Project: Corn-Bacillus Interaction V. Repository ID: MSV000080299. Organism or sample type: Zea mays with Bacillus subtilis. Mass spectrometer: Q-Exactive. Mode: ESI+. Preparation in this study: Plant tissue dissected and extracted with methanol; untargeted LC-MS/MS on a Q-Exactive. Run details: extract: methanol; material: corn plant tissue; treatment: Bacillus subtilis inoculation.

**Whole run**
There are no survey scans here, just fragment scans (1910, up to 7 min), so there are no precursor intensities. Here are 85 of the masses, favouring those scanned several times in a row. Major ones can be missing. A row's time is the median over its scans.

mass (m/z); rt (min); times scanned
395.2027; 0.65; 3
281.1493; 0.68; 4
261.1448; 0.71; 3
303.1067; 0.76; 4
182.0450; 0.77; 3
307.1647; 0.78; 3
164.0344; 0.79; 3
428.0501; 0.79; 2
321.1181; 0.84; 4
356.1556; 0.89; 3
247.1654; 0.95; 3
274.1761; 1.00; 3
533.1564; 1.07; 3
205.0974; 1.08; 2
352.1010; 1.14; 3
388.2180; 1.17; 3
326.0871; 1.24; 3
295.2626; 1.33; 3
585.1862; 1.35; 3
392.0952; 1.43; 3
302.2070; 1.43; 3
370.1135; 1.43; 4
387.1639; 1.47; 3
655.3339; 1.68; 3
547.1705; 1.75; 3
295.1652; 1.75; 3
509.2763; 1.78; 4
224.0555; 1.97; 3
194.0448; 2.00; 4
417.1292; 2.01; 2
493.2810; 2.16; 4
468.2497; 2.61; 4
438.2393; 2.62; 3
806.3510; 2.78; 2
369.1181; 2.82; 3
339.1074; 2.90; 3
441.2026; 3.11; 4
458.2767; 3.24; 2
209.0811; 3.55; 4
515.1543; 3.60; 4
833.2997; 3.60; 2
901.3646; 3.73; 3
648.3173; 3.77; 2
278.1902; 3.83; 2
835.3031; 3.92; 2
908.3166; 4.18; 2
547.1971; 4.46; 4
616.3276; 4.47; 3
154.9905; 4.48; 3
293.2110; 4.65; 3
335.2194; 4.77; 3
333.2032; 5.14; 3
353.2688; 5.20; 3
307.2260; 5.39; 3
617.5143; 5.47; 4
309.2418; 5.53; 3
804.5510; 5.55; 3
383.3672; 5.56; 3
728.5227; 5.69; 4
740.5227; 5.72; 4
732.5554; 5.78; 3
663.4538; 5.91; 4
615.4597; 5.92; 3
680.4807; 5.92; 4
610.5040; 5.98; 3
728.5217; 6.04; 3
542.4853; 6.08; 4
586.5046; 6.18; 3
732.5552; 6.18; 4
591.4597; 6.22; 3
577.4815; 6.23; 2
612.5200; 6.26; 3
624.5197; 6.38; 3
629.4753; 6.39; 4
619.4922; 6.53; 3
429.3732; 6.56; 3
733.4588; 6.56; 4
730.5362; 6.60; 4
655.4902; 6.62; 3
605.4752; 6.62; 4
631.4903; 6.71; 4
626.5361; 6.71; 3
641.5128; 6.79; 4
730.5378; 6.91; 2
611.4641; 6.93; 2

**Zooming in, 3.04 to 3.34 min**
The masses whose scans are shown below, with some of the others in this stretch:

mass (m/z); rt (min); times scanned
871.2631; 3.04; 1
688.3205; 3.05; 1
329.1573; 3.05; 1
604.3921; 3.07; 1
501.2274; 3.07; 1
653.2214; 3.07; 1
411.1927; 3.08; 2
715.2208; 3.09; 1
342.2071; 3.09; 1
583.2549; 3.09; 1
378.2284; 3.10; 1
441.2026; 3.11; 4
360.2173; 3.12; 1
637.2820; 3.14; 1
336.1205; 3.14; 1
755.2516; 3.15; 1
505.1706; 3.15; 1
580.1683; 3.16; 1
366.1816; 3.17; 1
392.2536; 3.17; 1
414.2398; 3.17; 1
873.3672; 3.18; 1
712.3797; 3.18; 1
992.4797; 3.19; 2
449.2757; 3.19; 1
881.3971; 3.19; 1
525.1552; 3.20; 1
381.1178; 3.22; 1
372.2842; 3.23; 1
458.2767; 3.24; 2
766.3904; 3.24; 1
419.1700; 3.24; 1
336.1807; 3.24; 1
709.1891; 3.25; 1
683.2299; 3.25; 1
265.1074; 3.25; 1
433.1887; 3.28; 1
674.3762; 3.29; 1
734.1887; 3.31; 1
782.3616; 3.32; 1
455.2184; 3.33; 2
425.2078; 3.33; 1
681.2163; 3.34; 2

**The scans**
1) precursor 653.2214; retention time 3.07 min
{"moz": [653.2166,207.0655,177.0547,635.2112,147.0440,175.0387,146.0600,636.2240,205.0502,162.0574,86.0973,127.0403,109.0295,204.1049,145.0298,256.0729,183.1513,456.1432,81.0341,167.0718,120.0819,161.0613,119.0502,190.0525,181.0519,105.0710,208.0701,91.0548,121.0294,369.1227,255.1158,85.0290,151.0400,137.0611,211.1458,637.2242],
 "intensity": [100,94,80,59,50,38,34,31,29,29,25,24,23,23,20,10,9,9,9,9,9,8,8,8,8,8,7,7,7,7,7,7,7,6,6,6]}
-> Neutral losses: H2O to 635.2112. Small ions: 120.0819 C8H10N+, 109.0295 C6H5O2+, 105.0710 C8H9+, 91.0548 C7H7+, 86.0973 C5H12N+, 85.0290 C4H5O2+, 81.0341 C5H5O+. No formula scored well. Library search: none.

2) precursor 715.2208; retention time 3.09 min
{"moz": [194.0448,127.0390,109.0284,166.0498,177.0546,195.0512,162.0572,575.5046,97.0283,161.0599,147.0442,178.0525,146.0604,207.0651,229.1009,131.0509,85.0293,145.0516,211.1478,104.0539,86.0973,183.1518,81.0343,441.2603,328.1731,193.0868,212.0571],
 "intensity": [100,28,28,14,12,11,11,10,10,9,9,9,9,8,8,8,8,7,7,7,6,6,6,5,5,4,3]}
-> Small ions: 86.0973 C5H12N+, 85.0293 C4H5O2+, 81.0343 C5H5O+. No formula scored well. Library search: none.

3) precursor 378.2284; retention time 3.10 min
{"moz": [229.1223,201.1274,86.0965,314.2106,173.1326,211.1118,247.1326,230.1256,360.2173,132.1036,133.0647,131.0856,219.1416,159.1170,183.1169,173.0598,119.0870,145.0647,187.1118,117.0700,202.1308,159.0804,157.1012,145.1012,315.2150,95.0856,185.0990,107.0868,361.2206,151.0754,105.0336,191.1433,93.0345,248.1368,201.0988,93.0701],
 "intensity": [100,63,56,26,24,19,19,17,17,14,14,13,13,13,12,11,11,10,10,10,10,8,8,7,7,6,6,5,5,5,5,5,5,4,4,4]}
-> Ion C21H32NO5+, likely [M+H]+ of C21H31NO5; structure open. (p = 0.94).
Assigned peaks: 86.0965 C5H12N+; 93.0345 C6H5O+; 93.0701 C7H9+; 95.0856 C7H11+; 105.0336 C7H5O+; 117.0700 C9H9+; 131.0856 C10H11+; 133.0647 C9H9O+; 145.0647 C10H9O+; 145.1012 C11H13+; 151.0754 C9H11O2+; 157.1012 C12H13+; 159.0804 C11H11O+; 159.1170 C12H15+; 173.0598 C11H9O2+; 173.1326 C13H17+; 183.1169 C14H15+; 187.1118 C13H15O+; 191.1433 C13H19O+; 201.1274 C14H17O+; 229.1223 C15H17O2+; 247.1326 C15H19O3+; 314.2106 C20H28NO2+; 360.2173 C21H30NO4+

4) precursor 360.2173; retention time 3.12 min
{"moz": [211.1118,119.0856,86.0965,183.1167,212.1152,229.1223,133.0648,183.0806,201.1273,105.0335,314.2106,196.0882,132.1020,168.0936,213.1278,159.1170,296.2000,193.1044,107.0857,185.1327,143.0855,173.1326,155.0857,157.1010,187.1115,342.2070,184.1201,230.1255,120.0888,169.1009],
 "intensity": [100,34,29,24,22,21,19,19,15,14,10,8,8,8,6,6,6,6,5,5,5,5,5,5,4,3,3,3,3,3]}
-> Appears at about the same time as scan 3, and together they fit one molecule, C21H31NO5, as [M+H]+ there and [M+H-H2O]+ here. The ion is then C21H30NO4+.
Assigned peaks: 86.0965 C5H12N+; 105.0335 C7H5O+; 107.0857 C8H11+; 119.0856 C9H11+; 132.1020 C6H14NO2+; 133.0648 C9H9O+; 143.0855 C11H11+; 155.0857 C12H11+; 157.1010 C12H13+; 159.1170 C12H15+; 173.1326 C13H17+; 183.0806 C13H11O+; 183.1167 C14H15+; 185.1327 C14H17+; 187.1115 C13H15O+; 201.1273 C14H17O+; 211.1118 C15H15O+; 213.1278 C15H17O+; 229.1223 C15H17O2+; 296.2000 C20H26NO+; 314.2106 C20H28NO2+

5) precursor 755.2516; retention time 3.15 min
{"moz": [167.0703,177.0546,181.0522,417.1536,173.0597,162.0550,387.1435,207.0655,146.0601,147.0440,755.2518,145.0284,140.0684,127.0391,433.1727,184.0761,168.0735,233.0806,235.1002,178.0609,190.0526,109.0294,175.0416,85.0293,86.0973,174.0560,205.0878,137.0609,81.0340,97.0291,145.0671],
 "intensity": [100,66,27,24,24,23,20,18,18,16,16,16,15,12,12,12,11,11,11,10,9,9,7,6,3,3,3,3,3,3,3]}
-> Small ions: 109.0294 C6H5O2+, 85.0293 C4H5O2+. No formula scored well. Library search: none.

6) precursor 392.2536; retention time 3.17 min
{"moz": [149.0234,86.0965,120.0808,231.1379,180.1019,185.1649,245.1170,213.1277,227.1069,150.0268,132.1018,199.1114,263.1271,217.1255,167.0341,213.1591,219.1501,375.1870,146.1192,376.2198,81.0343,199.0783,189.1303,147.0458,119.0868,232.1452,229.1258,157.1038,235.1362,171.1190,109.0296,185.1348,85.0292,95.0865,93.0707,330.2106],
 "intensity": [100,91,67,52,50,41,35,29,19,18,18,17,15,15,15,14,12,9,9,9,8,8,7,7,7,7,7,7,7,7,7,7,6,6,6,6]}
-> Ion C21H34N3O4+, likely [M+H]+ of C21H33N3O4; structure open. (p = 0.96). Likely class: Polypeptides.
Assigned peaks: 81.0343 C5H5O+; 85.0292 C4H5O2+; 86.0965 C5H12N+; 93.0707 C7H9+; 95.0865 C7H11+; 120.0808 C8H10N+; 132.1018 C6H14NO2+; 149.0234 C8H5O3+; 167.0341 C8H7O4+; 180.1019 C10H14NO2+; 185.1649 C10H21N2O+; 199.1114 C14H15O+; 213.1277 C15H17O+; 213.1591 C11H21N2O2+; 219.1501 C13H19N2O+; 231.1379 C15H19O2+; 232.1452 C13H18N3O+; 245.1170 C15H17O3+; 263.1271 C15H19O4+
Ranked candidates for C21H33N3O4 [M+H]+: COC(=O)C(Cc1ccccc1)NC(=O)C(NC(=O)C(N)CC(C)C)C(C)C (in silico) (0.11); something else (0.89)

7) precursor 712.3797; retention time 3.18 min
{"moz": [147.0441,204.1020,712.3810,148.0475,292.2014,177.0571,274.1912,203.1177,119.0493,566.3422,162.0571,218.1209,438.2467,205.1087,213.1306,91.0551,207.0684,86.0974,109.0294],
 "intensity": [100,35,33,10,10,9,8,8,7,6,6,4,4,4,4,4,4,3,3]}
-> Level 4: C40H47F2N7O3 | [M+H]+.
Assigned peaks: 147.0441 C9H7O2+; 162.0571 C6H9FNO3+; 712.3810 C40H48F2N7O3+ (precursor)

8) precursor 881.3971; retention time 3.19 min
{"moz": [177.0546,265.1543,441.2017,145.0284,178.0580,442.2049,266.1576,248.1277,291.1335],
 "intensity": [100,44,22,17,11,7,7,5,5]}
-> Composition C48H57N4O12+; not identified further. (p = 0.97). Likely class: Cinnamic acids and derivatives.
Assigned peaks: 145.0284 C9H5O2+; 177.0546 C10H9O3+; 248.1277 C14H18NO3+; 265.1543 C14H21N2O3+; 291.1335 C15H19N2O4+; 441.2017 C24H29N2O6+

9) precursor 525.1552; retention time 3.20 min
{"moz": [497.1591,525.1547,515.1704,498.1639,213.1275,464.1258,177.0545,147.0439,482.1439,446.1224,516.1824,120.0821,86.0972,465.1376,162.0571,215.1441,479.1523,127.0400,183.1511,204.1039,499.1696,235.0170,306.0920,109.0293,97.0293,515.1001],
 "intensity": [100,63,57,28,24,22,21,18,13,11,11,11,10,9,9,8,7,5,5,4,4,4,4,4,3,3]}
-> Neutral losses: CO to 497.1591. Small ions: 86.0972 C5H12N+. No formula scored well. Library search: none.

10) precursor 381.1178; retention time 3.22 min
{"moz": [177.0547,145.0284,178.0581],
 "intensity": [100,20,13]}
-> Composition C18H21O9+; not identified further. (p = 0.96). Likely class: Cinnamic acids and derivatives.
Assigned peaks: 145.0284 C9H5O2+; 177.0547 C10H9O3+

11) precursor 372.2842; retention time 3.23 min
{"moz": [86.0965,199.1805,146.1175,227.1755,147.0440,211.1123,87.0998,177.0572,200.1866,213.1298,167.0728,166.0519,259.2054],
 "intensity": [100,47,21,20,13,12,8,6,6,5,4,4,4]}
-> Ion C19H38N3O4+, likely [M+H]+ of C19H37N3O4; structure open. (p = 0.98).
Assigned peaks: 86.0965 C5H12N+; 146.1175 C7H16NO2+; 147.0440 C9H7O2+; 199.1805 C11H23N2O+; 227.1755 C12H23N2O2+

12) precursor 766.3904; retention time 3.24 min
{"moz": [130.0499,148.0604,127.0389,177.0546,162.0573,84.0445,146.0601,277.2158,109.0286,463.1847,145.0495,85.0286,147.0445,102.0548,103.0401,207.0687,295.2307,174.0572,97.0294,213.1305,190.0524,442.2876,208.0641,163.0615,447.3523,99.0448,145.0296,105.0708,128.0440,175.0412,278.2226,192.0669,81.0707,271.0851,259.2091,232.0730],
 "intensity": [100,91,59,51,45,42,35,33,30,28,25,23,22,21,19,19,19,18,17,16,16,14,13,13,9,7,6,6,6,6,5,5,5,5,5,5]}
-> Neutral losses: C12H20O10 to 442.2876. Small ions: 130.0499 C5H8NO3+, 105.0708 C8H9+, 102.0548 C4H8NO2+, 99.0448 C5H7O2+, 97.0294 C5H5O2+, 85.0286 C4H5O2+, 84.0445 C4H6NO+. No formula scored well. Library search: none.

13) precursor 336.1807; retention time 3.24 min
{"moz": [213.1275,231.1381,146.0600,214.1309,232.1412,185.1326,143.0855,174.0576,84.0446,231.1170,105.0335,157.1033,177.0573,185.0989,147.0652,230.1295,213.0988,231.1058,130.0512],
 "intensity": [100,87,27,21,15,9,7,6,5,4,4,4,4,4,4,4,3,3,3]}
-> Composition C18H26NO5+; not identified further. (p = 1.00).
Assigned peaks: 84.0446 C4H6NO+; 105.0335 C7H5O+; 143.0855 C11H11+; 146.0600 C9H8NO+; 185.1326 C14H17+; 213.1275 C15H17O+; 231.1381 C15H19O2+

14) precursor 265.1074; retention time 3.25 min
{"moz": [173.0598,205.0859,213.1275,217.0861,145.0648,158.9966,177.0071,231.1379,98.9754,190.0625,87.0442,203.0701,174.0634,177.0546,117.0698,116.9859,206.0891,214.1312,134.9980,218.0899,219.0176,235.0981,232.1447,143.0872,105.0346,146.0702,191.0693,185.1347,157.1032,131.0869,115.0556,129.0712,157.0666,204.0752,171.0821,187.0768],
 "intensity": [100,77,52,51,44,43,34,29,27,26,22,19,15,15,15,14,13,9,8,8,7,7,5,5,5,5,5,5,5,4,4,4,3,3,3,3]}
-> Ion C14H17O5+, likely [M+H]+ of C14H16O5; structure open. (p = 0.78).
Assigned peaks: 87.0442 C4H7O2+; 105.0346 C7H5O+; 117.0698 C9H9+; 145.0648 C10H9O+; 173.0598 C11H9O2+; 177.0546 C10H9O3+; 190.0625 C11H10O3+•; 191.0693 C11H11O3+; 203.0701 C12H11O3+; 205.0859 C12H13O3+; 217.0861 C13H13O3+; 235.0981 C13H15O4+

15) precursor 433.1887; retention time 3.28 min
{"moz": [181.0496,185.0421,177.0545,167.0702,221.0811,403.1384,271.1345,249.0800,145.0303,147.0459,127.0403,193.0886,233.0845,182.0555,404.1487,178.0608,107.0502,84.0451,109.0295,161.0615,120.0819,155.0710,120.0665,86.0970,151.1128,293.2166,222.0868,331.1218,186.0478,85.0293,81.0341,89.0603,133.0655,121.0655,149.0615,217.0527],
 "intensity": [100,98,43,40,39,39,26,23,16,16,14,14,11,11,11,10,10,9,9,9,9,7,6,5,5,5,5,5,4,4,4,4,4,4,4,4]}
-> Neutral losses: C6H10O5 to 271.1345. Small ions: 155.0710 C8H11O3+, 120.0819 C8H10N+, 120.0665 C4H10NO3+, 109.0295 C6H5O2+, 107.0502 C7H7O+, 86.0970 C5H12N+, 84.0451 C4H6NO+. No formula scored well. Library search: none.

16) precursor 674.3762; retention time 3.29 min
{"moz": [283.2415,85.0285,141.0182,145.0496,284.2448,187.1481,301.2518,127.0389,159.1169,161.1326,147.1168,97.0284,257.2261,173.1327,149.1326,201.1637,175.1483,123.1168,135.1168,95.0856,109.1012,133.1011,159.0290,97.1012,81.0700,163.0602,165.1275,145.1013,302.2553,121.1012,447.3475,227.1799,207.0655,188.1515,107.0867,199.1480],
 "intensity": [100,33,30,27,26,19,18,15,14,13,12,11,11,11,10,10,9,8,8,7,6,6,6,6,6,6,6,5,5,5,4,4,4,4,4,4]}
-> Ion C33H56NO13+, likely [M+NH4]+ of C33H52O13; structure open. (p = 0.92). Likely class: Steroids and steroid derivatives.
Assigned peaks: 81.0700 C6H9+; 85.0285 C4H5O2+; 95.0856 C7H11+; 97.0284 C5H5O2+; 97.1012 C7H13+; 109.1012 C8H13+; 121.1012 C9H13+; 123.1168 C9H15+; 127.0389 C6H7O3+; 133.1011 C10H13+; 135.1168 C10H15+; 141.0182 C6H5O4+; 145.0496 C6H9O4+; 145.1013 C11H13+; 147.1168 C11H15+; 149.1326 C11H17+; 159.0290 C6H7O5+; 159.1169 C12H15+; 161.1326 C12H17+; 163.0602 C6H11O5+; 165.1275 C11H17O+; 173.1327 C13H17+; 175.1483 C13H19+; 187.1481 C14H19+; 201.1637 C15H21+; 257.2261 C19H29+; 283.2415 C21H31+; 301.2518 C21H33O+

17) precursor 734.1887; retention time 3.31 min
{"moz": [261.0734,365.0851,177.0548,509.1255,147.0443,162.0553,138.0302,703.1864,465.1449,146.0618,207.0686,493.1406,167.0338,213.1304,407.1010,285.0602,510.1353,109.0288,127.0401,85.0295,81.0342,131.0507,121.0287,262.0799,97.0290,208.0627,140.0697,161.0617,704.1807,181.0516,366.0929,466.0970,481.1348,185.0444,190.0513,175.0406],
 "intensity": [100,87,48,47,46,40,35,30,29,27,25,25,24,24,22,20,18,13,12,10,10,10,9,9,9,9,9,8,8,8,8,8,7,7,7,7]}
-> Small ions: 109.0288 C6H5O2+, 97.0290 C5H5O2+, 85.0295 C4H5O2+, 81.0342 C5H5O+. No formula scored well. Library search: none.

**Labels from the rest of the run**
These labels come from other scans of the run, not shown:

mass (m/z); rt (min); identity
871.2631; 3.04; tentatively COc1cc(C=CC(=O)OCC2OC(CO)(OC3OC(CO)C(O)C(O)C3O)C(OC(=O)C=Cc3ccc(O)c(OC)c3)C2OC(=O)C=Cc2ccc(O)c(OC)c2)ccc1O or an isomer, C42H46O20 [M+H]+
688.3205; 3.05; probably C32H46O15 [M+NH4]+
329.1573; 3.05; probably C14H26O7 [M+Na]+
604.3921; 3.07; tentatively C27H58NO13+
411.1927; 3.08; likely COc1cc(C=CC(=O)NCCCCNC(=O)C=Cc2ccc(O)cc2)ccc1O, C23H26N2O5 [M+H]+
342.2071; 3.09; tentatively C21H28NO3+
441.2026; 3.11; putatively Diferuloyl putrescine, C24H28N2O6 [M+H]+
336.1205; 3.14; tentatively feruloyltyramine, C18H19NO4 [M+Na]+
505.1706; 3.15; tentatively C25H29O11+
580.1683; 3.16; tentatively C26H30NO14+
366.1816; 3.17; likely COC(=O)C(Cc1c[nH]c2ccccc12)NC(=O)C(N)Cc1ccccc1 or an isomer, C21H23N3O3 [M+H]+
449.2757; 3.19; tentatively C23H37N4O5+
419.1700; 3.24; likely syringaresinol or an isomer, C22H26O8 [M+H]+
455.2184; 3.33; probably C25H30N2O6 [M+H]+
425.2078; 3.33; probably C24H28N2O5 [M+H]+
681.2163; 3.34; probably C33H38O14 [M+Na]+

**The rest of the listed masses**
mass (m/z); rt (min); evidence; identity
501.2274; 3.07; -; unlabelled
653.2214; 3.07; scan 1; unlabelled
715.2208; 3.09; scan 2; unlabelled
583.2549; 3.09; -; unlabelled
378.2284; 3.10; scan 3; probably C21H31NO5 [M+H]+
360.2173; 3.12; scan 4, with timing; probably [M+H-H2O]+ of the molecule that gives 378.2284 (C21H31NO5)
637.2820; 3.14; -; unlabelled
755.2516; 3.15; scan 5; unlabelled
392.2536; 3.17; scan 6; probably C21H33N3O4 [M+H]+
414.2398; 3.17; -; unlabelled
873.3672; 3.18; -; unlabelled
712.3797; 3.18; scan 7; probably C40H47F2N7O3 [M+H]+
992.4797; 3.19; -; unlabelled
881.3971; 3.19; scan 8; C48H57N4O12+
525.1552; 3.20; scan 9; unlabelled
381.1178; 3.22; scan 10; C18H21O9+
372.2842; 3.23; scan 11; probably C19H37N3O4 [M+H]+
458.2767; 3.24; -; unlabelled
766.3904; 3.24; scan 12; unlabelled
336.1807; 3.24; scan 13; C18H26NO5+
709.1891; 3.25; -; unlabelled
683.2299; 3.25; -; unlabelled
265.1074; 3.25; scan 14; probably C14H16O5 [M+H]+
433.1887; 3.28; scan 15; unlabelled
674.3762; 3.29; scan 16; probably C33H52O13 [M+NH4]+
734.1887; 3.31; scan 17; unlabelled
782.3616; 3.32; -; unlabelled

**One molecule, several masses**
- At 3.10 min, 2 masses probably come from one molecule, C21H31NO5: 378.2284 [M+H]+ and 360.2173 [M+H-H2O]+.